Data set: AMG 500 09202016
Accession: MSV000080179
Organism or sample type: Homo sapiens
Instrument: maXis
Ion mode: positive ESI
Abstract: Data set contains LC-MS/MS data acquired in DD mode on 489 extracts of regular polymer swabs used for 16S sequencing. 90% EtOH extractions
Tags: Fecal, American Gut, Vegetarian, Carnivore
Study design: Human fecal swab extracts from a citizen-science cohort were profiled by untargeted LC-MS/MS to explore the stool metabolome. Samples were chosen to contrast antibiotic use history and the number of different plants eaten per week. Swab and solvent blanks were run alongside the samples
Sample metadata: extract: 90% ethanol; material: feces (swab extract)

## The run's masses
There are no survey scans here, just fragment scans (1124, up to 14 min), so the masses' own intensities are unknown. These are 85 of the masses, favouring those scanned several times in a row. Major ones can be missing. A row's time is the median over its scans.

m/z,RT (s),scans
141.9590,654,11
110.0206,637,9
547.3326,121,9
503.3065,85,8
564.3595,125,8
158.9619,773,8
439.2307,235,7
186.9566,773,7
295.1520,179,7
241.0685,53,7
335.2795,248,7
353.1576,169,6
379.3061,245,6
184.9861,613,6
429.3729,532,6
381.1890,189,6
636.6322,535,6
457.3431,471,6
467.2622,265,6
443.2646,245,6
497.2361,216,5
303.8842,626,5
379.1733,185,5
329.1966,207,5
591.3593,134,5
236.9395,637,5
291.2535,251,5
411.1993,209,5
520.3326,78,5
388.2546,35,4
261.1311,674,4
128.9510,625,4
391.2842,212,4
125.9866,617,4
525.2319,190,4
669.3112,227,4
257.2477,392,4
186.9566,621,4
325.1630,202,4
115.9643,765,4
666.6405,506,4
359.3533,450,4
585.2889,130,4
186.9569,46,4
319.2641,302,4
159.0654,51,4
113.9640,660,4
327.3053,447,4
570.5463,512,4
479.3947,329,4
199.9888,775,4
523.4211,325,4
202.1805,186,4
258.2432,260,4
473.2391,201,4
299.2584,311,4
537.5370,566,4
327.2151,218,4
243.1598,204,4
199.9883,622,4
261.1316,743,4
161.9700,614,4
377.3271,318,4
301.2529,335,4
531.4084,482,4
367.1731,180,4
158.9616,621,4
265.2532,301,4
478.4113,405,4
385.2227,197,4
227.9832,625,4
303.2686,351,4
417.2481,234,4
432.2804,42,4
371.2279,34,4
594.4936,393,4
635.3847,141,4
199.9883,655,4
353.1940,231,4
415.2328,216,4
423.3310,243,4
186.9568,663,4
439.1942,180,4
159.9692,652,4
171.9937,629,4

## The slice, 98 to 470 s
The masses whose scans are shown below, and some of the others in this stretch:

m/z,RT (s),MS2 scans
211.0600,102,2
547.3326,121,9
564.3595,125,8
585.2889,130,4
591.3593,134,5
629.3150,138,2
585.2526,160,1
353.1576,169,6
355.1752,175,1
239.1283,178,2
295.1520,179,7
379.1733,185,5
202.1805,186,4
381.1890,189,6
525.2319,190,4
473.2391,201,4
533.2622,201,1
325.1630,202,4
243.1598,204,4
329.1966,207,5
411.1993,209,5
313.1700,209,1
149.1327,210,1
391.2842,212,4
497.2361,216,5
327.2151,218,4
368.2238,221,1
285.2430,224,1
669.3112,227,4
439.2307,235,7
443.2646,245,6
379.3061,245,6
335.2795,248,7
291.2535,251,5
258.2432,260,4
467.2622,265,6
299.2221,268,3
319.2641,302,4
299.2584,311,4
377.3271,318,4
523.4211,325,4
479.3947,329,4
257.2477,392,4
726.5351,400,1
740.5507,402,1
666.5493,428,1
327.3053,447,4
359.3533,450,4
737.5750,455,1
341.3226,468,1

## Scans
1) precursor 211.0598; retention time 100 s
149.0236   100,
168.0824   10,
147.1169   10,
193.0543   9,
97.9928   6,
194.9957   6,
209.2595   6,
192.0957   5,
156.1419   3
Tentative composition C10H11O5+.
Peak formulas, by exact mass: 149.0236 C8H5O3+ loss of C2H6O2
Ranked candidates for C10H10O5 [M+H]+: O=C(O)c1ccccc1C(=O)OCCO, p=0.19 | 4-[(2-hydroxyethoxy)carbonyl]benzoic acid, O=C(O)c1ccc(C(=O)OCCO)cc1, p=0.07 | something else, p=0.74

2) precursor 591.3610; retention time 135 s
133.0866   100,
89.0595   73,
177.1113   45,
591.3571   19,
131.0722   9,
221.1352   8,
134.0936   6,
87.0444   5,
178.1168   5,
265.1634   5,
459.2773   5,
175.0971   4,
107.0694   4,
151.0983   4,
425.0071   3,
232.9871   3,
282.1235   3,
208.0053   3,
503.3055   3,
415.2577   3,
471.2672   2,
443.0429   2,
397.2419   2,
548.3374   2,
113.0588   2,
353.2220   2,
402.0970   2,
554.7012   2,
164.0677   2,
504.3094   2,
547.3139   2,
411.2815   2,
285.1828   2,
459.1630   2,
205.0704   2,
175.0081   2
Level 3: C26H54O14 | [M+H]+ | HO-PEG13-OH or isomer | OCCOCCOCCOCCOCCOCCOCCOCCOCCOCCOCCOCCOCCO.
Peak formulas, by exact mass: 591.3571 C26H55O14+ (precursor) | 265.1634 C12H25O6+ | 177.1113 C8H17O4+ | 175.0971 C8H15O4+ | 133.0866 C6H13O3+ | 89.0595 C4H9O2+ | 87.0444 C4H7O2+

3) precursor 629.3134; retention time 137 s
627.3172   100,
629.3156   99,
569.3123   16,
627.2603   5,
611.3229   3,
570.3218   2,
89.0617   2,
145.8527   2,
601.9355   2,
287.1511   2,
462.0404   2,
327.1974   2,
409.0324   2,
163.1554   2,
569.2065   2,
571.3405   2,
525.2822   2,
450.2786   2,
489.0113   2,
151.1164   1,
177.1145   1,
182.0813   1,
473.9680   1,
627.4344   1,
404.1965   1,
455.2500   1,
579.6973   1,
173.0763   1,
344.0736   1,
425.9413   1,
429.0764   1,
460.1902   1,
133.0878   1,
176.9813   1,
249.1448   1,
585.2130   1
Comes out with scan 2, and together they fit one molecule, C26H54O14, as [M+H]+ there and [M+K]+ here. That would make the ion C26H54KO14+.

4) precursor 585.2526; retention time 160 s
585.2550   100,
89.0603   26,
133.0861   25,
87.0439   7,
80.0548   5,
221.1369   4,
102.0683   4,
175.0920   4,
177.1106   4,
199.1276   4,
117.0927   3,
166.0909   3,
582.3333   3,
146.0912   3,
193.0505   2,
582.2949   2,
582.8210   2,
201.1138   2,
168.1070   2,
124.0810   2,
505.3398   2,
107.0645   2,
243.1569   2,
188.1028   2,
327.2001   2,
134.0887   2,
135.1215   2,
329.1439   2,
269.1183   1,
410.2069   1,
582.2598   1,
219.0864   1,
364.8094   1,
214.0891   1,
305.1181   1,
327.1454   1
Tentative composition C26H42NaO13+.
Peak formulas, by exact mass: 585.2550 C26H42NaO13+ (precursor) | 329.1439 C12H25O10+ | 327.2001 C14H31O8+ | 327.1454 C16H23O7+ | 305.1181 C20H17O3+ | 269.1183 C17H17O3+ | 243.1569 C11H24NaO4+ | 221.1369 C10H21O5+ | 219.0864 C9H15O6+ | 193.0505 C10H9O4+ | 133.0861 C6H13O3+ | 89.0603 C4H9O2+ | 87.0439 C4H7O2+

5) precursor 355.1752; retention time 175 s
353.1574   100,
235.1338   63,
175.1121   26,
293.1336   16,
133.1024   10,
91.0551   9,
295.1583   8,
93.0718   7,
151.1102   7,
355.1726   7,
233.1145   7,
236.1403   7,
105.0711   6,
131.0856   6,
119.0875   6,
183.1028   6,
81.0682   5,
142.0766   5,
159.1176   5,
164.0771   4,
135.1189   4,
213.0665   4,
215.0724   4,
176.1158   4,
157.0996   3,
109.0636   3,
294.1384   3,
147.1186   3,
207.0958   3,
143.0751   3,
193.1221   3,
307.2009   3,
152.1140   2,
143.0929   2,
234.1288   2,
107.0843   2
C18H27O7+; most likely C18H26O7 as [M+H]+. No structure assigned.

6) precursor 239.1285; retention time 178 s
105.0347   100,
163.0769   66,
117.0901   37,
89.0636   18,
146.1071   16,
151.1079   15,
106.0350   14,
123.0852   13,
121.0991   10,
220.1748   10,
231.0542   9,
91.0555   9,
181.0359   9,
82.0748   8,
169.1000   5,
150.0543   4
Ion formula C13H19O4+; adduct and structure open. A better scan would help confirm this.

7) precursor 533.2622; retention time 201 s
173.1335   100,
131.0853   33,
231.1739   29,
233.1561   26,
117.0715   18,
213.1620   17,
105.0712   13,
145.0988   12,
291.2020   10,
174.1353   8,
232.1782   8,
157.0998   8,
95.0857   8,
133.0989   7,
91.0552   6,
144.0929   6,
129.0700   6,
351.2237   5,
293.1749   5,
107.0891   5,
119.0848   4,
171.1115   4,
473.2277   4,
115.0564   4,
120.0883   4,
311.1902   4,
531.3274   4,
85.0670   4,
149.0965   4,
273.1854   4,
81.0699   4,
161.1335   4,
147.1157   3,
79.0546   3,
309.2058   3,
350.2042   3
Low-mass fragments fit 131.0853 C10H11+, 129.0700 C10H9+, 95.0857 C7H11+, 91.0552 C7H7+.

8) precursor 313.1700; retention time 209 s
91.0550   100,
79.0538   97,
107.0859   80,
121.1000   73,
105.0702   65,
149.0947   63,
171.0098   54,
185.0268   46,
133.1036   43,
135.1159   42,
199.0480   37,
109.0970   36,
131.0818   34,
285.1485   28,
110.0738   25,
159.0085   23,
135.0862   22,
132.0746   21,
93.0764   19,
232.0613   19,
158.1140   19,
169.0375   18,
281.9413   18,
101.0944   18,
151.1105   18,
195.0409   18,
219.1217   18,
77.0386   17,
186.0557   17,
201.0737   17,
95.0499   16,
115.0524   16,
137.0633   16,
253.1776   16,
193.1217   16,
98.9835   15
Low-mass fragments fit 135.1159 C10H15+, 107.0859 C8H11+, 105.0702 C8H9+, 95.0499 C6H7O+, 91.0550 C7H7+, 79.0538 C6H7+, 77.0386 C6H5+. Possible markers: 91.0550 (benzyl or tropylium). Formula candidates: C14H25N4O2S+, score 0.09.

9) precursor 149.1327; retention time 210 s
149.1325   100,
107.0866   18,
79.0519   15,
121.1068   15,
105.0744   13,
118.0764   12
Tentative composition C11H17+. A better scan would help confirm this.

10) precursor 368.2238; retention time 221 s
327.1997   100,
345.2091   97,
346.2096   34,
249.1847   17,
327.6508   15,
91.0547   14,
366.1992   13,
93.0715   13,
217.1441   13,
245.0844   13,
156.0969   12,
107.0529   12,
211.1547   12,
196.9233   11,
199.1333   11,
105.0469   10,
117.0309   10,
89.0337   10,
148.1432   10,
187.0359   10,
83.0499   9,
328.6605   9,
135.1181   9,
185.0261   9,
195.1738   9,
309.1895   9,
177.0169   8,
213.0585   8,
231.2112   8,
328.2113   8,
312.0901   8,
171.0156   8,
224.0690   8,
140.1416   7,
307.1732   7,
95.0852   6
Low-mass fragments fit 148.1432 C6H18N3O+, 95.0852 C7H11+, 91.0547 C7H7+, 83.0499 C5H7O+.

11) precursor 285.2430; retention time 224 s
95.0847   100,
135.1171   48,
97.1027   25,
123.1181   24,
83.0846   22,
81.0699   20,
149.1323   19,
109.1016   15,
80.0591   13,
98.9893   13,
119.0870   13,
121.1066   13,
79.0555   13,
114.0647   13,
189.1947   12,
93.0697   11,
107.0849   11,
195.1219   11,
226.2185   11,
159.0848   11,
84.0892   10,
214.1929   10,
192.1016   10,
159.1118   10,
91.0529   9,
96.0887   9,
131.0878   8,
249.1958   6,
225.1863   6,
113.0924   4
C17H33O3+; most likely C17H32O3 as [M+H]+. No structure assigned.
Peak formulas, by exact mass: 149.1323 C11H17+ | 135.1171 C10H15+ | 109.1016 C8H13+ | 107.0849 C8H11+ | 95.0847 C7H11+ | 93.0697 C7H9+ | 83.0846 C6H11+ | 81.0699 C6H9+

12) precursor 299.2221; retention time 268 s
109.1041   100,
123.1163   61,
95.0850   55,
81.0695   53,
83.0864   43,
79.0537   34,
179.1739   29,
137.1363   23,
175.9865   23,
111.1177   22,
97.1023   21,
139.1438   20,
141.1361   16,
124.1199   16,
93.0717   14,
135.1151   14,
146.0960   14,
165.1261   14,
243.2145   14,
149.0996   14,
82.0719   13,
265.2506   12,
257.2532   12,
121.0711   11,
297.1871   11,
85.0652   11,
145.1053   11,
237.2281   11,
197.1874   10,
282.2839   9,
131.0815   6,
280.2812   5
Tentative composition C17H31O4+. A better scan would help confirm this. Much of the strong signal is not assigned to this ion.

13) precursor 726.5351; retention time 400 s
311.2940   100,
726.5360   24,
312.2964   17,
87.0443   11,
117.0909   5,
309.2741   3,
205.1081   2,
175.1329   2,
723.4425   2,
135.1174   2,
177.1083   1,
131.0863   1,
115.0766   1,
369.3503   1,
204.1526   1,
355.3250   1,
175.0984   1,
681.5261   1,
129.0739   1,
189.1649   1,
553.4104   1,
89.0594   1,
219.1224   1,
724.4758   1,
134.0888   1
C37H76NO12+; most likely C37H72O12 as [M+NH4]+. No structure assigned.
Peak formulas, by exact mass: 726.5360 C37H76NO12+ (precursor) | 311.2940 C20H39O2+ | 117.0909 C6H13O2+ | 87.0443 C4H7O2+
Ranked candidates for C37H72O12 [M+NH4]+: CCCCCCCCCCCCCCCCCC(=O)OCCOCCOCCOCCOCCOCCOCCOCCOCCC(=O)O, p=0.30 | CCCCCCCCCCCCCCCCCC(=O)OCCOCCOCCOCCOCCOCCOCCOCCOCC(=O)OC, p=0.20 | something else, p=0.50

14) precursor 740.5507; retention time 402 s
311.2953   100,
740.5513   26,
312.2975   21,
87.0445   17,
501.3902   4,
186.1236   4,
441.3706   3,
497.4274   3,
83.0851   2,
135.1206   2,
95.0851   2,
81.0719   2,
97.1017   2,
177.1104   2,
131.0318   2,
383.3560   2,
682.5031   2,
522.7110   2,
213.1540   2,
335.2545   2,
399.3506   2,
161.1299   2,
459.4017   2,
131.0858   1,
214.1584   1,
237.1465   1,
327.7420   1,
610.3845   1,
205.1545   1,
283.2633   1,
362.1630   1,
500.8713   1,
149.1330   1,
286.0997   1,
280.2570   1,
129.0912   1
Tentatively CCCCCCCCCCCCCCCCCC(=O)OCCOCCOCCOCCOCCOCCOCCOCCOCCOC(C)=O or a related isomer (C38H74O12, [M+NH4]+). Likely class: Fatty Acyls.
Peak formulas, by exact mass: 740.5513 C38H78NO12+ (precursor) | 311.2953 C20H39O2+ | 87.0445 C4H7O2+

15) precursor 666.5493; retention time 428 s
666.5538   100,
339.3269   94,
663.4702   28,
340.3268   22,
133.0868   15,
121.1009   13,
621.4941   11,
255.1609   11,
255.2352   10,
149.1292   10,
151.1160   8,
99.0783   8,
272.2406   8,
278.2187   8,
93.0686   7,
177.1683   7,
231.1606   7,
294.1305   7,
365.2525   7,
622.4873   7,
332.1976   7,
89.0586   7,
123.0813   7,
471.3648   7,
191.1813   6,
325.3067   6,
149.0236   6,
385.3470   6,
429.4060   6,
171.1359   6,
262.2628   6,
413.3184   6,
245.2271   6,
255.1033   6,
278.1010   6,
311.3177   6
Low-mass fragments fit 123.0813 C8H11O+, 121.1009 C9H13+, 89.0586 C4H9O2+.

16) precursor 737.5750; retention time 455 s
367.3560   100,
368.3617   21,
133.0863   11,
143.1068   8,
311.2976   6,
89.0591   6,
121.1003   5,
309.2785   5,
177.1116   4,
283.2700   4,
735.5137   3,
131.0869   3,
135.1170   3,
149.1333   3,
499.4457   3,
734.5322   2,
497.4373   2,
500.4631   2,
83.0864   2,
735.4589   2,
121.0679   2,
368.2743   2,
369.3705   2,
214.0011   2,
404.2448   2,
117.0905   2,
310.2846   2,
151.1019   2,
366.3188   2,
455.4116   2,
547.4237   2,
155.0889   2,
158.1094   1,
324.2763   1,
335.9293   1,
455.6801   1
Tentative composition C40H81O11+.
Peak formulas, by exact mass: 367.3560 C24H47O2+ | 309.2785 C20H37O2+ | 143.1068 C8H15O2+ | 121.1003 C9H13+

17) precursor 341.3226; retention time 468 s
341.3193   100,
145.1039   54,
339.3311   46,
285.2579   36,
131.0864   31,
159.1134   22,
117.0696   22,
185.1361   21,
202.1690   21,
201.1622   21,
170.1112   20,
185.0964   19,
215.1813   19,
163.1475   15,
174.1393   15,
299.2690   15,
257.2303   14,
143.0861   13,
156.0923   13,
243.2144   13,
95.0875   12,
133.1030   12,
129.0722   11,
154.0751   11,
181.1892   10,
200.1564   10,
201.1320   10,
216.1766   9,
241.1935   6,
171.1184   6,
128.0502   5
Low-mass fragments fit 143.0861 C11H11+, 131.0864 C10H11+, 128.0502 C9H6N+, 117.0696 C9H9+.

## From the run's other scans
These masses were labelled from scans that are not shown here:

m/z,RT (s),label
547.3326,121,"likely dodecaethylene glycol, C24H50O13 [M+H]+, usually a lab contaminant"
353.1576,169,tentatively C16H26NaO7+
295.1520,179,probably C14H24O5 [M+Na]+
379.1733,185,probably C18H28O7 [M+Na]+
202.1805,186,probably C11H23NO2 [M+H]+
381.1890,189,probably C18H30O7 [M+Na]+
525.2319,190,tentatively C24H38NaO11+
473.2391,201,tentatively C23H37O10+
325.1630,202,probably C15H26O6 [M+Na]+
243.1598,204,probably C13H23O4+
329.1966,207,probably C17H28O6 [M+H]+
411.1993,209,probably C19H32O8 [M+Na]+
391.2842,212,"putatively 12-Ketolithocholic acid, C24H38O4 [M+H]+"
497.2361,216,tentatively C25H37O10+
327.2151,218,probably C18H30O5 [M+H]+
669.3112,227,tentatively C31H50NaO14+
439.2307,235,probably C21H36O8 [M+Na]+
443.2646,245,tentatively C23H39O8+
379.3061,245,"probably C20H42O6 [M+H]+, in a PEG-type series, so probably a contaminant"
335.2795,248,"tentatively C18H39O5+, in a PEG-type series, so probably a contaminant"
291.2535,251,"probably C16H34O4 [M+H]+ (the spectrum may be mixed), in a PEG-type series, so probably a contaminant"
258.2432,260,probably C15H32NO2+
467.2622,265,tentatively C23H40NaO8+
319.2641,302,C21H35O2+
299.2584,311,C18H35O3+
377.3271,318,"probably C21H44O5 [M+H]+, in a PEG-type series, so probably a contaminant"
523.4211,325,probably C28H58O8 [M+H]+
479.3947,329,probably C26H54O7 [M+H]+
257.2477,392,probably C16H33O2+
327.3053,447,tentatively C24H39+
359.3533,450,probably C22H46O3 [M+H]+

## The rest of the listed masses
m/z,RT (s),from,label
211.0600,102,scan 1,tentatively C10H11O5+
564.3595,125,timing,"probably [M+NH4]+ of the molecule that gives 547.3326 (likely dodecaethylene glycol), usually a lab contaminant"
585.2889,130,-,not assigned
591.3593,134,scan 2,"tentatively HO-PEG13-OH or an isomer, C26H54O14 [M+H]+, usually a lab contaminant"
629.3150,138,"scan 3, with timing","probably [M+K]+ of the molecule that gives 591.3593 (tentatively HO-PEG13-OH or an isomer), usually a lab contaminant"
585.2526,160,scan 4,tentatively C26H42NaO13+
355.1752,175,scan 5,probably C18H26O7 [M+H]+
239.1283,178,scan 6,probably C13H19O4+
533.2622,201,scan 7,not assigned
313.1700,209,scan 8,not assigned
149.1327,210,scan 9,tentatively C11H17+
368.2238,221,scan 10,not assigned
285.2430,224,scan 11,probably C17H32O3 [M+H]+
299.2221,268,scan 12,tentatively C17H31O4+ (the spectrum may be mixed)
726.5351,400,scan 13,probably C37H72O12 [M+NH4]+
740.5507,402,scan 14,"tentatively CCCCCCCCCCCCCCCCCC(=O)OCCOCCOCCOCCOCCOCCOCCOCCOCCOC(C)=O or an isomer, C38H74O12 [M+NH4]+, usually a lab contaminant"
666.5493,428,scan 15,not assigned
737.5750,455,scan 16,tentatively C40H81O11+
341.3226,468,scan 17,not assigned

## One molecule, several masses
- At 121 s, 2 masses probably come from one molecule, likely dodecaethylene glycol (C24H50O13), usually a lab contaminant: 547.3326 [M+H]+ and 564.3595 [M+NH4]+.
- At 134 s, 2 masses probably come from one molecule, tentatively HO-PEG13-OH or an isomer (C26H54O14), usually a lab contaminant: 591.3593 [M+H]+ and 629.3150 [M+K]+.